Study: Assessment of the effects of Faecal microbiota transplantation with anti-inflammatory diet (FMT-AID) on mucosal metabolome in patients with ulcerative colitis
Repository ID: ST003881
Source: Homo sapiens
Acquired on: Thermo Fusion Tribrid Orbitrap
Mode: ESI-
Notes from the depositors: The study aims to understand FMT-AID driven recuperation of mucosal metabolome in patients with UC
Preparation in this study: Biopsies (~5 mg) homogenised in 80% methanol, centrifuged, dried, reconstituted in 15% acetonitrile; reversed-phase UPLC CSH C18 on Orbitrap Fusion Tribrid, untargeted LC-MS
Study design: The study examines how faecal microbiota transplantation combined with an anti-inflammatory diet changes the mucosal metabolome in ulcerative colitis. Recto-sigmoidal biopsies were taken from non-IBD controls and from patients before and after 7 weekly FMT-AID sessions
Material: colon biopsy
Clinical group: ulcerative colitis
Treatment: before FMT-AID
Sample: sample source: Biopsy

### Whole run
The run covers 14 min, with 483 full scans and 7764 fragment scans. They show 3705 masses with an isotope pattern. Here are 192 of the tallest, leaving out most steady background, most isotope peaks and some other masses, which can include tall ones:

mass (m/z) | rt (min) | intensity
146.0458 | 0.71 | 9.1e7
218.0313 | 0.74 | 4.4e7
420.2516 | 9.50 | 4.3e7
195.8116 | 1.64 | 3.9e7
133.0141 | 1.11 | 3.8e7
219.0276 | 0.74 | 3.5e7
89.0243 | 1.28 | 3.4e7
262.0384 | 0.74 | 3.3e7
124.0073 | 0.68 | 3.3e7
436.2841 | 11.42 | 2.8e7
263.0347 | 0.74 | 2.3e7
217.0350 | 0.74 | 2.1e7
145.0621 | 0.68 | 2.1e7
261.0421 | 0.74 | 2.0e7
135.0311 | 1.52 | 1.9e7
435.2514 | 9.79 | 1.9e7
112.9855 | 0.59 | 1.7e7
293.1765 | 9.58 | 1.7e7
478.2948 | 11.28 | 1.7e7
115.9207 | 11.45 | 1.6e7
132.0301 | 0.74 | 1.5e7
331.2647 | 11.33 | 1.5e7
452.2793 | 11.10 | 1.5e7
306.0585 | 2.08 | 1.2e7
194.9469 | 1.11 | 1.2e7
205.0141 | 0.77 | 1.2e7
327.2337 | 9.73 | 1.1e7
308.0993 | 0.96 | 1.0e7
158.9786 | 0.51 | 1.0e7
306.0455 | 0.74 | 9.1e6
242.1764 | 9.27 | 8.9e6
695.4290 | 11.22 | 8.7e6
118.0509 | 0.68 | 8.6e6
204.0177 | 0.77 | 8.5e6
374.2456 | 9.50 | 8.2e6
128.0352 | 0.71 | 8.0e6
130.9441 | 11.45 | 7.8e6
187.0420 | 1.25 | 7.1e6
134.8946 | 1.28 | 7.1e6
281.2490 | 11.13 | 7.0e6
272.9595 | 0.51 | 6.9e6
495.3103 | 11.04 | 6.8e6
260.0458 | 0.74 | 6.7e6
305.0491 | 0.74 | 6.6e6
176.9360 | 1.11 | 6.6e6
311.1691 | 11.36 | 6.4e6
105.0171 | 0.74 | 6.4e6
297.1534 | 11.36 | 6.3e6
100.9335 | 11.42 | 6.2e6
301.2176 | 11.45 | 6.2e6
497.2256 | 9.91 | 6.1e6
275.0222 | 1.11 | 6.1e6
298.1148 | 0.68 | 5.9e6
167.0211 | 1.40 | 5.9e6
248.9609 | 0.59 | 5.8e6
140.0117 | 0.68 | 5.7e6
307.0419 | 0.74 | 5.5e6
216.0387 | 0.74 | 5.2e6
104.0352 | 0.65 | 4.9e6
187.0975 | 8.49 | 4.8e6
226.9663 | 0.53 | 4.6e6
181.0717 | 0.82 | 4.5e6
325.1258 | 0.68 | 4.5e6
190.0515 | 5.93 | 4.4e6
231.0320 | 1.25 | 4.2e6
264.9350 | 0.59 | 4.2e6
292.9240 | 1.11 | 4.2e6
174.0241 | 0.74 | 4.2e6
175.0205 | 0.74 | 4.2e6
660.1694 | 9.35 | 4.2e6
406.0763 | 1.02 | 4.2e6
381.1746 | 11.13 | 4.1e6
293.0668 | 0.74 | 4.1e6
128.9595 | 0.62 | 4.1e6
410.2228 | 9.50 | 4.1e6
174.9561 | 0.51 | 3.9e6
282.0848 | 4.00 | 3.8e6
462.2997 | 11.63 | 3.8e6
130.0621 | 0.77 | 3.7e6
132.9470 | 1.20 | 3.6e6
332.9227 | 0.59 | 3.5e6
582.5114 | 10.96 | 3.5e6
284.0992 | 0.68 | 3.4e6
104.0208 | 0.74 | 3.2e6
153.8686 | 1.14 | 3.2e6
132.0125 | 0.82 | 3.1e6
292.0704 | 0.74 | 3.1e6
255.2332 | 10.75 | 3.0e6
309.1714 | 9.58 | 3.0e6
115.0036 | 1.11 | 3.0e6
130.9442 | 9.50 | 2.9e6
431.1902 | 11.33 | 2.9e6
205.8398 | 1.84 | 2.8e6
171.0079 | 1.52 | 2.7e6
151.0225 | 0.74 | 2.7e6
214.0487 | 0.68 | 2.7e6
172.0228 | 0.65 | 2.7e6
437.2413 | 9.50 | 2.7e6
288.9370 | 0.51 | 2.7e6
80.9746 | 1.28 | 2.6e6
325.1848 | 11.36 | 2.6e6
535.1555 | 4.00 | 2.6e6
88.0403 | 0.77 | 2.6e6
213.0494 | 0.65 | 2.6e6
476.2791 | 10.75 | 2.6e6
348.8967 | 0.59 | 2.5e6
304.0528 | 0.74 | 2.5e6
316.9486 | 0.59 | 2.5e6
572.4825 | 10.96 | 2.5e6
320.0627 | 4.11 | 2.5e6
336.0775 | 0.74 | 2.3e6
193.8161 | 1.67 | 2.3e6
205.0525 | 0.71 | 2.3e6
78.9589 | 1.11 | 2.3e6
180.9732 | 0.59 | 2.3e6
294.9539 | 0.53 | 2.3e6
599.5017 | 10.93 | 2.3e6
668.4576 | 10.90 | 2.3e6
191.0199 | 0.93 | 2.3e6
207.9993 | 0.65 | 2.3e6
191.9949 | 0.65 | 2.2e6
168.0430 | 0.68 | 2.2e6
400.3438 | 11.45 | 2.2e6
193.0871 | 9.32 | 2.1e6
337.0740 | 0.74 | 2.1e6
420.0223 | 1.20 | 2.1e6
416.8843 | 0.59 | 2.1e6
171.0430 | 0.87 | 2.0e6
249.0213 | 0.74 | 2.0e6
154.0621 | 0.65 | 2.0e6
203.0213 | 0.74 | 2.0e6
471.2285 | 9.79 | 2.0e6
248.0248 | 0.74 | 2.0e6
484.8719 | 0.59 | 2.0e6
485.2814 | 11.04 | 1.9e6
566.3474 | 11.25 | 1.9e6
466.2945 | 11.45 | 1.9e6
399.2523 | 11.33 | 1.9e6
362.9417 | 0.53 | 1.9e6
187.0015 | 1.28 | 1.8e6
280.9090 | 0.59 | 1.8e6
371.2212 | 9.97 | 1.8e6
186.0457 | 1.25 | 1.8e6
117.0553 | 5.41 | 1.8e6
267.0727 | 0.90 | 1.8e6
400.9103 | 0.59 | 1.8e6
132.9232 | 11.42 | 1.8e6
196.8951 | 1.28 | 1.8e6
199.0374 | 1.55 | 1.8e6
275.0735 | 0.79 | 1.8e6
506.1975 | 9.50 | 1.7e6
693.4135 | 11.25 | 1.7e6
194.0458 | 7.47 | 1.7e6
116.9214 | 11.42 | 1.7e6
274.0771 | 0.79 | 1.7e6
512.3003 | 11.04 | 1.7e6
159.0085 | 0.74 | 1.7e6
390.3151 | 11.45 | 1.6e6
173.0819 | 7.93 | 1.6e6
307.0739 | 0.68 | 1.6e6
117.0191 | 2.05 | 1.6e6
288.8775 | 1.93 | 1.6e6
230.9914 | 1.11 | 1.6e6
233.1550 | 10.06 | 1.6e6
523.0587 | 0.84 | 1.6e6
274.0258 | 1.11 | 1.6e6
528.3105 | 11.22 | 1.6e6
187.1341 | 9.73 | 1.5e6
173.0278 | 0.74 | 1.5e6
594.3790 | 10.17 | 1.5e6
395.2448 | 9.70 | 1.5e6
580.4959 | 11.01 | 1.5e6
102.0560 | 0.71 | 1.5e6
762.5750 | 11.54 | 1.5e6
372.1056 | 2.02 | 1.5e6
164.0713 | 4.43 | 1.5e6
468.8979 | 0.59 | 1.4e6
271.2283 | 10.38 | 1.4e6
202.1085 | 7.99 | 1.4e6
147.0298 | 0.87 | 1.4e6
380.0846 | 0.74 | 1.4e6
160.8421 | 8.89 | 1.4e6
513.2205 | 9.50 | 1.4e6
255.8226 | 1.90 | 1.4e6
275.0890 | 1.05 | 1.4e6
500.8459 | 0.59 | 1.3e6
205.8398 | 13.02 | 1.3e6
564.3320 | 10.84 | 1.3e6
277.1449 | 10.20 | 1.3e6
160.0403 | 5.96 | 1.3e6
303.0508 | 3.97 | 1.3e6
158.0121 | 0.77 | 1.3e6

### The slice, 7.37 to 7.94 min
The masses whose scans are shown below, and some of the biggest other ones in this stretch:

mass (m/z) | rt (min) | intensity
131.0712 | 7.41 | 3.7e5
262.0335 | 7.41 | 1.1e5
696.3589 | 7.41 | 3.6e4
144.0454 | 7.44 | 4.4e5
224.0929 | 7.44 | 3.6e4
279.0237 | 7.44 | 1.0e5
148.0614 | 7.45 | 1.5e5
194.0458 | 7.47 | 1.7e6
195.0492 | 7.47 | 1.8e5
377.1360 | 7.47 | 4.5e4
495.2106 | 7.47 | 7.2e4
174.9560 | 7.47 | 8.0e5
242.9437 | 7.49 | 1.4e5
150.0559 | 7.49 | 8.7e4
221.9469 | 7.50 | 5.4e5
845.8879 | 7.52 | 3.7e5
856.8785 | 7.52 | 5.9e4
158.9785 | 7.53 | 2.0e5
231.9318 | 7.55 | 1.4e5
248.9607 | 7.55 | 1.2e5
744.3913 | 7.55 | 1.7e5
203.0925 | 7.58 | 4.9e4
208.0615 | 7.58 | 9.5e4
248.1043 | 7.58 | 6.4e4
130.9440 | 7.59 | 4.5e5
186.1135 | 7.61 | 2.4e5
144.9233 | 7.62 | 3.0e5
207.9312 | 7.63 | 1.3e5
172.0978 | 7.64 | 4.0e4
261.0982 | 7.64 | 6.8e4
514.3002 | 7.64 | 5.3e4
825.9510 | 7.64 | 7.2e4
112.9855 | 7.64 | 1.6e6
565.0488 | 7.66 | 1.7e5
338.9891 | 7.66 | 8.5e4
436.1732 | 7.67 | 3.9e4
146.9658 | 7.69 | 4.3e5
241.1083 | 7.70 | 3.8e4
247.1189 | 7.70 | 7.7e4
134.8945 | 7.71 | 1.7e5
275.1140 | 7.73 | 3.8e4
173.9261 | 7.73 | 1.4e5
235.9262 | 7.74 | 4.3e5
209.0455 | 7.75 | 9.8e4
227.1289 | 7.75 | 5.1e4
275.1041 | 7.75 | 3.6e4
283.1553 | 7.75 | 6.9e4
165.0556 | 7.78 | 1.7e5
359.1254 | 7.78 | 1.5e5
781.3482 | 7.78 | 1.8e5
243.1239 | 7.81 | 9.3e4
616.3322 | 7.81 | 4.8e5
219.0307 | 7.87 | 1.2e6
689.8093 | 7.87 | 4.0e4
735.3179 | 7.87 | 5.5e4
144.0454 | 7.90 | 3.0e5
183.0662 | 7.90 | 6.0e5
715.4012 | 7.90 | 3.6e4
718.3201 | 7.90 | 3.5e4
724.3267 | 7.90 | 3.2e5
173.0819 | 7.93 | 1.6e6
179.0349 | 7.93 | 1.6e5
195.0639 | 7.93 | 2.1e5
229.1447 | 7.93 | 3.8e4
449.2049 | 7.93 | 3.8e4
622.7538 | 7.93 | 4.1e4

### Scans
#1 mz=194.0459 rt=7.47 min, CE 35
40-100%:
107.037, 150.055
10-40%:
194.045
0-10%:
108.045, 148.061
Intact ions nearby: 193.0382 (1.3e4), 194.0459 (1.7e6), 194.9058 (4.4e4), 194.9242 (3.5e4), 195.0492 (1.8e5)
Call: Composition C9H8NO4-; not identified further. Class: Benzene and substituted derivatives.
Peak assignments:
- m/z 107.037 C6H5NO-•
- m/z 108.045 C6H6NO- (C3H2O3 lost)
- m/z 150.055 C8H8NO2- (CO2 lost)
- m/z 194.045 C9H8NO4- precursor

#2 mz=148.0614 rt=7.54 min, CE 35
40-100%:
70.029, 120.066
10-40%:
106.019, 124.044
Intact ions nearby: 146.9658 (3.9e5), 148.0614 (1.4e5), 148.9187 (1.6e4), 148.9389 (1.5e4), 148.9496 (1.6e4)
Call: Ion formula probably C5H10NO4-. This scan alone may not settle the call.
Peak assignments:
- m/z 70.029 C3H4NO- (C2H6O3 lost)
- m/z 120.066 C4H10NO3- (CO lost)

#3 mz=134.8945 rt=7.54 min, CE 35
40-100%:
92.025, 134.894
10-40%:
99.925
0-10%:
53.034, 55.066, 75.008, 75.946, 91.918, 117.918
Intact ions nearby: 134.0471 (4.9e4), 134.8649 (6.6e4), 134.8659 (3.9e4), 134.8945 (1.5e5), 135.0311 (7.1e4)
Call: Reads as inorganic or metal-containing ion. This scan alone may not settle the call. The spectrum may be mixed.

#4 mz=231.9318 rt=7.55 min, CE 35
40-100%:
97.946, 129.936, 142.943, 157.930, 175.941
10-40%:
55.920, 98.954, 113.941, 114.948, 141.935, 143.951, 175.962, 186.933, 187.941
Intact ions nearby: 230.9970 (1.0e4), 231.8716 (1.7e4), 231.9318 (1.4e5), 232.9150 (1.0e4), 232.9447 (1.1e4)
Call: Reads as inorganic or metal-containing ion.

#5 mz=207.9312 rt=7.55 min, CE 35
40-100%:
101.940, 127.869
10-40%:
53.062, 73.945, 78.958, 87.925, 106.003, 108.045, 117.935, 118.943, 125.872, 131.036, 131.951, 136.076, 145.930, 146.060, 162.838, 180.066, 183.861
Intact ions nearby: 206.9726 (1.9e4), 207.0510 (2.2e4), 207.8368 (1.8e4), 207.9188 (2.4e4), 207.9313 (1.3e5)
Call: Reads as inorganic or metal-containing ion.

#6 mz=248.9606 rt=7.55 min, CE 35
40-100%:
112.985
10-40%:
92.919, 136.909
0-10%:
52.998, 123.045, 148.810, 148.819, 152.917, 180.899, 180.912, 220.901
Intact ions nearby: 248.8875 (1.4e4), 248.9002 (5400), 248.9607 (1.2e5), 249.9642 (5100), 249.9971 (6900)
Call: Reads as inorganic or metal-containing ion. This scan alone may not settle the call.

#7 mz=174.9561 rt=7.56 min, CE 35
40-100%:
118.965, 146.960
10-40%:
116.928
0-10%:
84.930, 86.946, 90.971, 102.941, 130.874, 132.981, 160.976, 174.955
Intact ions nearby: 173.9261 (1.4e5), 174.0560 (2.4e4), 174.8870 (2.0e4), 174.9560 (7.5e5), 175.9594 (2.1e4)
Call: Reads as calcium adduct ion (CaC3H3O6-).

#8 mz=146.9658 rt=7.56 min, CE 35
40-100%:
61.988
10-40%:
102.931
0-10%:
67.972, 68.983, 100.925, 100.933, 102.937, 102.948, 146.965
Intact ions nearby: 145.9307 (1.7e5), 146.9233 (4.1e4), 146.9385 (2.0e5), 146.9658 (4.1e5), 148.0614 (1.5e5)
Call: Reads as inorganic or metal-containing ion. This scan alone may not settle the call.

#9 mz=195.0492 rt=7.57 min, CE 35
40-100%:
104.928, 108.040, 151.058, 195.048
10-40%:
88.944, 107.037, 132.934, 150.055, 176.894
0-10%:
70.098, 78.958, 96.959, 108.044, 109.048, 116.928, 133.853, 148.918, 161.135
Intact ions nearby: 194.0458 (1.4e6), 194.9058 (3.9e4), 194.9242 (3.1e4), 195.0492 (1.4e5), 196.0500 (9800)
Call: Composition C9H8NO4-; not identified further. What was isolated is the M+1 isotope of that ion.

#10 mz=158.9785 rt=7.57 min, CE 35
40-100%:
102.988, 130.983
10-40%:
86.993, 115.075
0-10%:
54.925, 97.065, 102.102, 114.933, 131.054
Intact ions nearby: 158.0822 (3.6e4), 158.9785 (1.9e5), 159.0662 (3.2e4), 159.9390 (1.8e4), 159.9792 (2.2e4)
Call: Reads as magnesium adduct ion (MgC3H3O6-).

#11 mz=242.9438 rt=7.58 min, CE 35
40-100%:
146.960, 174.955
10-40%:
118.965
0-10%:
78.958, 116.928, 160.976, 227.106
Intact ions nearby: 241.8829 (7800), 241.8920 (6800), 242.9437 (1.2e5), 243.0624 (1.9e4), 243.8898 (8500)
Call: Reads as inorganic or metal-containing ion. This scan alone may not settle the call.

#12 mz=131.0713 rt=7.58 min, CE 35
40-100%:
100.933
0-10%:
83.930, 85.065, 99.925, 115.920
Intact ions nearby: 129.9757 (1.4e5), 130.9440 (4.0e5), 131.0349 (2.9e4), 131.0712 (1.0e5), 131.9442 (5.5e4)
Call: Reads as inorganic or metal-containing ion. The spectrum may be mixed.

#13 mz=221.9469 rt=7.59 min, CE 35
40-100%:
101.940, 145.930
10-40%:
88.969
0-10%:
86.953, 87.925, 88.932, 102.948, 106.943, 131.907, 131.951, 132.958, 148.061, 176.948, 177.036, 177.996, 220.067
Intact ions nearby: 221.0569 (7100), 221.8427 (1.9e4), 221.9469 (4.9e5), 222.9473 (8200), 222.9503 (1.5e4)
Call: Reads as inorganic or metal-containing ion.

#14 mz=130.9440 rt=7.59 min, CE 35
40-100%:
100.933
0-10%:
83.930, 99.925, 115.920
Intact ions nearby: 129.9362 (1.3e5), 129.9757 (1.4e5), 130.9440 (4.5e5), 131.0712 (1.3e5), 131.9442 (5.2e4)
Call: Reads as inorganic or metal-containing ion.

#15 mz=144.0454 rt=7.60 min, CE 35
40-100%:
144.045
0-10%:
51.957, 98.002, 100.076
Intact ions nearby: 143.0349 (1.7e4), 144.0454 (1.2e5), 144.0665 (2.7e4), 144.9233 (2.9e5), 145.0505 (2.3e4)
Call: Ion formula probably C9H6NO-.

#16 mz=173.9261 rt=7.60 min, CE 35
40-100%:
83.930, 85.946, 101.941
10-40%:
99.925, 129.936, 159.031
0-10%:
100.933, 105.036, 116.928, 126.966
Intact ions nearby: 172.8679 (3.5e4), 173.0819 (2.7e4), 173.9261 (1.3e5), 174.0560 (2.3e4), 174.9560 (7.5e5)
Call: Reads as inorganic or metal-containing ion.

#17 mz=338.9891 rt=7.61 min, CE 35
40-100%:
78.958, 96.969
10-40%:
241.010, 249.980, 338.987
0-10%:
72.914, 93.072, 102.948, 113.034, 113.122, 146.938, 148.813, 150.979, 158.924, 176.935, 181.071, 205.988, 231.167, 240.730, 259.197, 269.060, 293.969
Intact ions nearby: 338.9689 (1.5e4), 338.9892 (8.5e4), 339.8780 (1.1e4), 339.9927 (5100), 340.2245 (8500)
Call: Tentatively Glucose-1,6-diphosphate, O=P(O)(O)OCC1OC(OP(=O)(O)O)C(O)C(O)C1O or a related isomer (C6H14O12P2, [M-H]-). This scan alone may not settle the call.
Peak assignments:
- m/z 78.958 O3P-
- m/z 96.969 H2O4P-
- m/z 150.979 C3H4O5P- (C3H9O7P lost)
- m/z 241.010 C6H10O8P- (H3PO4 lost)
- m/z 338.987 C6H13O12P2- precursor

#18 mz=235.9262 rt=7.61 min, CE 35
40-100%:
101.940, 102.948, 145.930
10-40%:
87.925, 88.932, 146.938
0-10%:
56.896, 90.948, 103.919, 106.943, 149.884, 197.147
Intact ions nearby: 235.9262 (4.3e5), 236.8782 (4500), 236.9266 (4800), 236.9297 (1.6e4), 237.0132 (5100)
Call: Reads as inorganic or metal-containing ion.

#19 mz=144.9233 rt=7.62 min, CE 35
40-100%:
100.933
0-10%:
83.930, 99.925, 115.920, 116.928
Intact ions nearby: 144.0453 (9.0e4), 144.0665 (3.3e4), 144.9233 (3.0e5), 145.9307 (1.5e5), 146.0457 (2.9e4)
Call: Reads as inorganic or metal-containing ion.

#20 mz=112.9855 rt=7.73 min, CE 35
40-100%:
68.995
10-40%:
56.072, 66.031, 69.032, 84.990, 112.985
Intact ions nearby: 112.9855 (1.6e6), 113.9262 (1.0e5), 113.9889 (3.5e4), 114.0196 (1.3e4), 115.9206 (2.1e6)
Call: Composition C2F3O2-; not identified further. Class: Carboxylic acids and derivatives.
Peak assignments:
- m/z 68.995 CF3- (CO2 lost)
- m/z 84.990 CF3O- (CO lost)
- m/z 112.985 C2F3O2- precursor

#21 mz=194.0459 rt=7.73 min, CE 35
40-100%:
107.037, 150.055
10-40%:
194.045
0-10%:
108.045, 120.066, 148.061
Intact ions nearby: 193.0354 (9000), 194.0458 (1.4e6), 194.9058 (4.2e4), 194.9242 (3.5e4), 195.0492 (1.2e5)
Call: [M-H]- of C9H9NO4: N-Acetyl Mesalazine, CC(=O)Nc1ccc(O)c(C(=O)O)c1. Class: Benzene and substituted derivatives.
Candidates for C9H9NO4 [M-H]-, with the chance of each:
- N-Acetyl Mesalazine, CC(=O)Nc1ccc(O)c(C(=O)O)c1, p=0.96
- none of these, p=0.04
Peak assignments:
- m/z 107.037 C6H5NO-•
- m/z 108.045 C6H6NO- (C3H2O3 lost)
- m/z 150.055 C8H8NO2- (CO2 lost)
- m/z 194.045 C9H8NO4- precursor

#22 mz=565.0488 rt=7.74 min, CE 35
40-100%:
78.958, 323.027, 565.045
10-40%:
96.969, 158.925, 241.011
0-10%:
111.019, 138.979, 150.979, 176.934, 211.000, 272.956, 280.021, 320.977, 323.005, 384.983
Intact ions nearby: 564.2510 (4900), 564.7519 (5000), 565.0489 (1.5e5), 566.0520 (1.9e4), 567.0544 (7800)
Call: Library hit: Uridine diphosphate glucose; C15H24N2O17P2; [M-H]-; O=c1nc(O)ccn1C1OC(COP(=O)(O)OP(=O)(O)OC2OC(CO)C(O)C(O)C2O)C(O)C1O. Stereochemistry is not determined. Class: Nucleosides, nucleotides, and analogues / Pyrimidine nucleotides.
Peak assignments:
- m/z 78.958 O3P-
- m/z 96.969 H2O4P-
- m/z 111.019 C4H3N2O2-
- m/z 138.979 C2H4O5P-
- m/z 150.979 C3H4O5P-
- m/z 211.000 C5H8O7P-
- m/z 241.011 C6H10O8P-
- m/z 272.956 C5H7O9P2-
- m/z 280.021 C8H11NO8P-
- m/z 320.977 C6H11O11P2-
- m/z 323.027 C9H12N2O9P-
- m/z 384.983 C9H11N2O11P2- (C6H12O6 lost)
- m/z 565.045 C15H23N2O17P2- precursor

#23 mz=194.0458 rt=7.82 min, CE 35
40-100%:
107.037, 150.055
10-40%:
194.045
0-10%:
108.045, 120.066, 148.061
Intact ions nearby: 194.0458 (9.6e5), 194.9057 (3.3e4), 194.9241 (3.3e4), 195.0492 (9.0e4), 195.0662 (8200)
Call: [M-H]- of C9H9NO4: N-Acetyl Mesalazine, CC(=O)Nc1ccc(O)c(C(=O)O)c1. Class: Benzene and substituted derivatives.
Candidates for C9H9NO4 [M-H]-, with the chance of each:
- N-Acetyl Mesalazine, CC(=O)Nc1ccc(O)c(C(=O)O)c1, p=0.96
- none of these, p=0.04
Peak assignments:
- m/z 107.037 C6H5NO-•
- m/z 108.045 C6H6NO- (C3H2O3 lost)
- m/z 150.055 C8H8NO2- (CO2 lost)
- m/z 194.045 C9H8NO4- precursor

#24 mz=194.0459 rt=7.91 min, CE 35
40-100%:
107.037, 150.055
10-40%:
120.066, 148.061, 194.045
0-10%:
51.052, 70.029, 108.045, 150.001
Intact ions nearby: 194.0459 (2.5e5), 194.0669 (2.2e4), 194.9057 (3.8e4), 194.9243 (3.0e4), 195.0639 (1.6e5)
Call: [M-H]- of C9H9NO4: N-Acetyl Mesalazine, CC(=O)Nc1ccc(O)c(C(=O)O)c1. Class: Benzene and substituted derivatives.
Candidates for C9H9NO4 [M-H]-, with the chance of each:
- N-Acetyl Mesalazine, CC(=O)Nc1ccc(O)c(C(=O)O)c1, p=0.94
- none of these, p=0.06
Peak assignments:
- m/z 70.029 C3H4NO- (C6H4O3 lost)
- m/z 107.037 C6H5NO-•
- m/z 108.045 C6H6NO- (C3H2O3 lost)
- m/z 150.055 C8H8NO2- (CO2 lost)
- m/z 194.045 C9H8NO4- precursor

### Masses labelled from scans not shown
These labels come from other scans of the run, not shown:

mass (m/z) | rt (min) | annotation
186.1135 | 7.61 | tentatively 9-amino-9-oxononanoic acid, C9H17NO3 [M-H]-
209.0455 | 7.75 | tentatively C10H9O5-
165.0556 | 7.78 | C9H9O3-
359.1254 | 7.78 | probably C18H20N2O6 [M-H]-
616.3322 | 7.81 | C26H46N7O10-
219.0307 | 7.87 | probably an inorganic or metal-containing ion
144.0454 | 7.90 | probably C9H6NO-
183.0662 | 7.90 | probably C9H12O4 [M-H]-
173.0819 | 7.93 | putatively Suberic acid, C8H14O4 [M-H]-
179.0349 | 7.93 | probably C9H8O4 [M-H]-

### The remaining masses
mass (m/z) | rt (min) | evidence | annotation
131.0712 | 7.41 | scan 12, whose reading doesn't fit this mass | unassigned
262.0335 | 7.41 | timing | probably [M-H+HCOONa]- of the molecule that gives 194.0458 (N-Acetyl Mesalazine)
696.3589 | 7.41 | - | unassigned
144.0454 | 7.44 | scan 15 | tentatively C9H6NO-
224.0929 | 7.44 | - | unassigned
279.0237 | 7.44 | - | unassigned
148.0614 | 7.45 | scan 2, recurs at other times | tentatively C5H10NO4- (perhaps background, or a peak's tail)
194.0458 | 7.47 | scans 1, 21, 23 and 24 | N-Acetyl Mesalazine, C9H9NO4 [M-H]-
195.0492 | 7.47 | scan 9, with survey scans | probably an isotope peak of 194.0458
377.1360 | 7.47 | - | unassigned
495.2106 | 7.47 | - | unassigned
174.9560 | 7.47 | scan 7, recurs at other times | probably a calcium adduct ion (perhaps background, or a peak's tail)
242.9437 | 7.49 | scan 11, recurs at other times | probably an inorganic or metal-containing ion (perhaps background, or a peak's tail)
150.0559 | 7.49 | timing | probably an in-source fragment of the molecule that gives 194.0458 (N-Acetyl Mesalazine)
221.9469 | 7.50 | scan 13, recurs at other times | probably an inorganic or metal-containing ion (perhaps background, or a peak's tail)
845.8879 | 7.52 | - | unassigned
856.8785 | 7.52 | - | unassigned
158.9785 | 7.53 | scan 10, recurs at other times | probably a magnesium adduct ion (perhaps background, or a peak's tail)
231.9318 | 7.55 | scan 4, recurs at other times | probably an inorganic or metal-containing ion (perhaps background, or a peak's tail)
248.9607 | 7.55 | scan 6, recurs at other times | probably an inorganic or metal-containing ion (perhaps background, or a peak's tail)
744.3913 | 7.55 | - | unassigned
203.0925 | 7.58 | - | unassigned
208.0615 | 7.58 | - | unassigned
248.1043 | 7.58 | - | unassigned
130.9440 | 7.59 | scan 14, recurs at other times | probably an inorganic or metal-containing ion (perhaps background, or a peak's tail)
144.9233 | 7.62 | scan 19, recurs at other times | probably an inorganic or metal-containing ion (perhaps background, or a peak's tail)
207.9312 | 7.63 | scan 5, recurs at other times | probably an inorganic or metal-containing ion (perhaps background, or a peak's tail)
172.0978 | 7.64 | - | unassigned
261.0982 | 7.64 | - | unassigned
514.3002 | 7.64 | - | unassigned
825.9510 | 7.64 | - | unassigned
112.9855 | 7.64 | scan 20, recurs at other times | C2F3O2- (perhaps background, or a peak's tail)
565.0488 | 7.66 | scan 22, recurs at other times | putatively Uridine diphosphate glucose or an isomer, C15H24N2O17P2 [M-H]- (perhaps background, or a peak's tail)
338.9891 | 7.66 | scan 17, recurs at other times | tentatively Glucose-1,6-diphosphate or an isomer, C6H14O12P2 [M-H]- (perhaps background, or a peak's tail)
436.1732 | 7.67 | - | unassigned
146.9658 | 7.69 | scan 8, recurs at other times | probably an inorganic or metal-containing ion (perhaps background, or a peak's tail)
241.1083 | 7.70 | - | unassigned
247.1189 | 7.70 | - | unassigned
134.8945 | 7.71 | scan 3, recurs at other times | probably an inorganic or metal-containing ion (perhaps background, or a peak's tail)
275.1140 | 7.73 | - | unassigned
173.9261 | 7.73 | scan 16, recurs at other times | probably an inorganic or metal-containing ion (perhaps background, or a peak's tail)
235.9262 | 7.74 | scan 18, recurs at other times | probably an inorganic or metal-containing ion (perhaps background, or a peak's tail)
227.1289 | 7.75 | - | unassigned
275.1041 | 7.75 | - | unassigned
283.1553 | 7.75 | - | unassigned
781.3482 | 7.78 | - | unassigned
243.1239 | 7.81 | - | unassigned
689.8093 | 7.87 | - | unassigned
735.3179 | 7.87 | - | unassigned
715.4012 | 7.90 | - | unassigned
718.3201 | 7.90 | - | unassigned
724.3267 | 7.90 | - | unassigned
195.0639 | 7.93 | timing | probably [M+Na-2H]- of the molecule that gives 173.0819 (putatively Suberic acid)
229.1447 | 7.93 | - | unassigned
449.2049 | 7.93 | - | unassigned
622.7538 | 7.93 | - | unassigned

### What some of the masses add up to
- At 7.47 min, 3 masses probably come from one molecule, N-Acetyl Mesalazine (C9H9NO4): 194.0458 [M-H]-, 262.0335 [M-H+HCOONa]- and 150.0559 fragment.
- At 7.93 min, 2 masses probably come from one molecule, putatively Suberic acid (C8H14O4): 173.0819 [M-H]- and 195.0639 [M+Na-2H]-.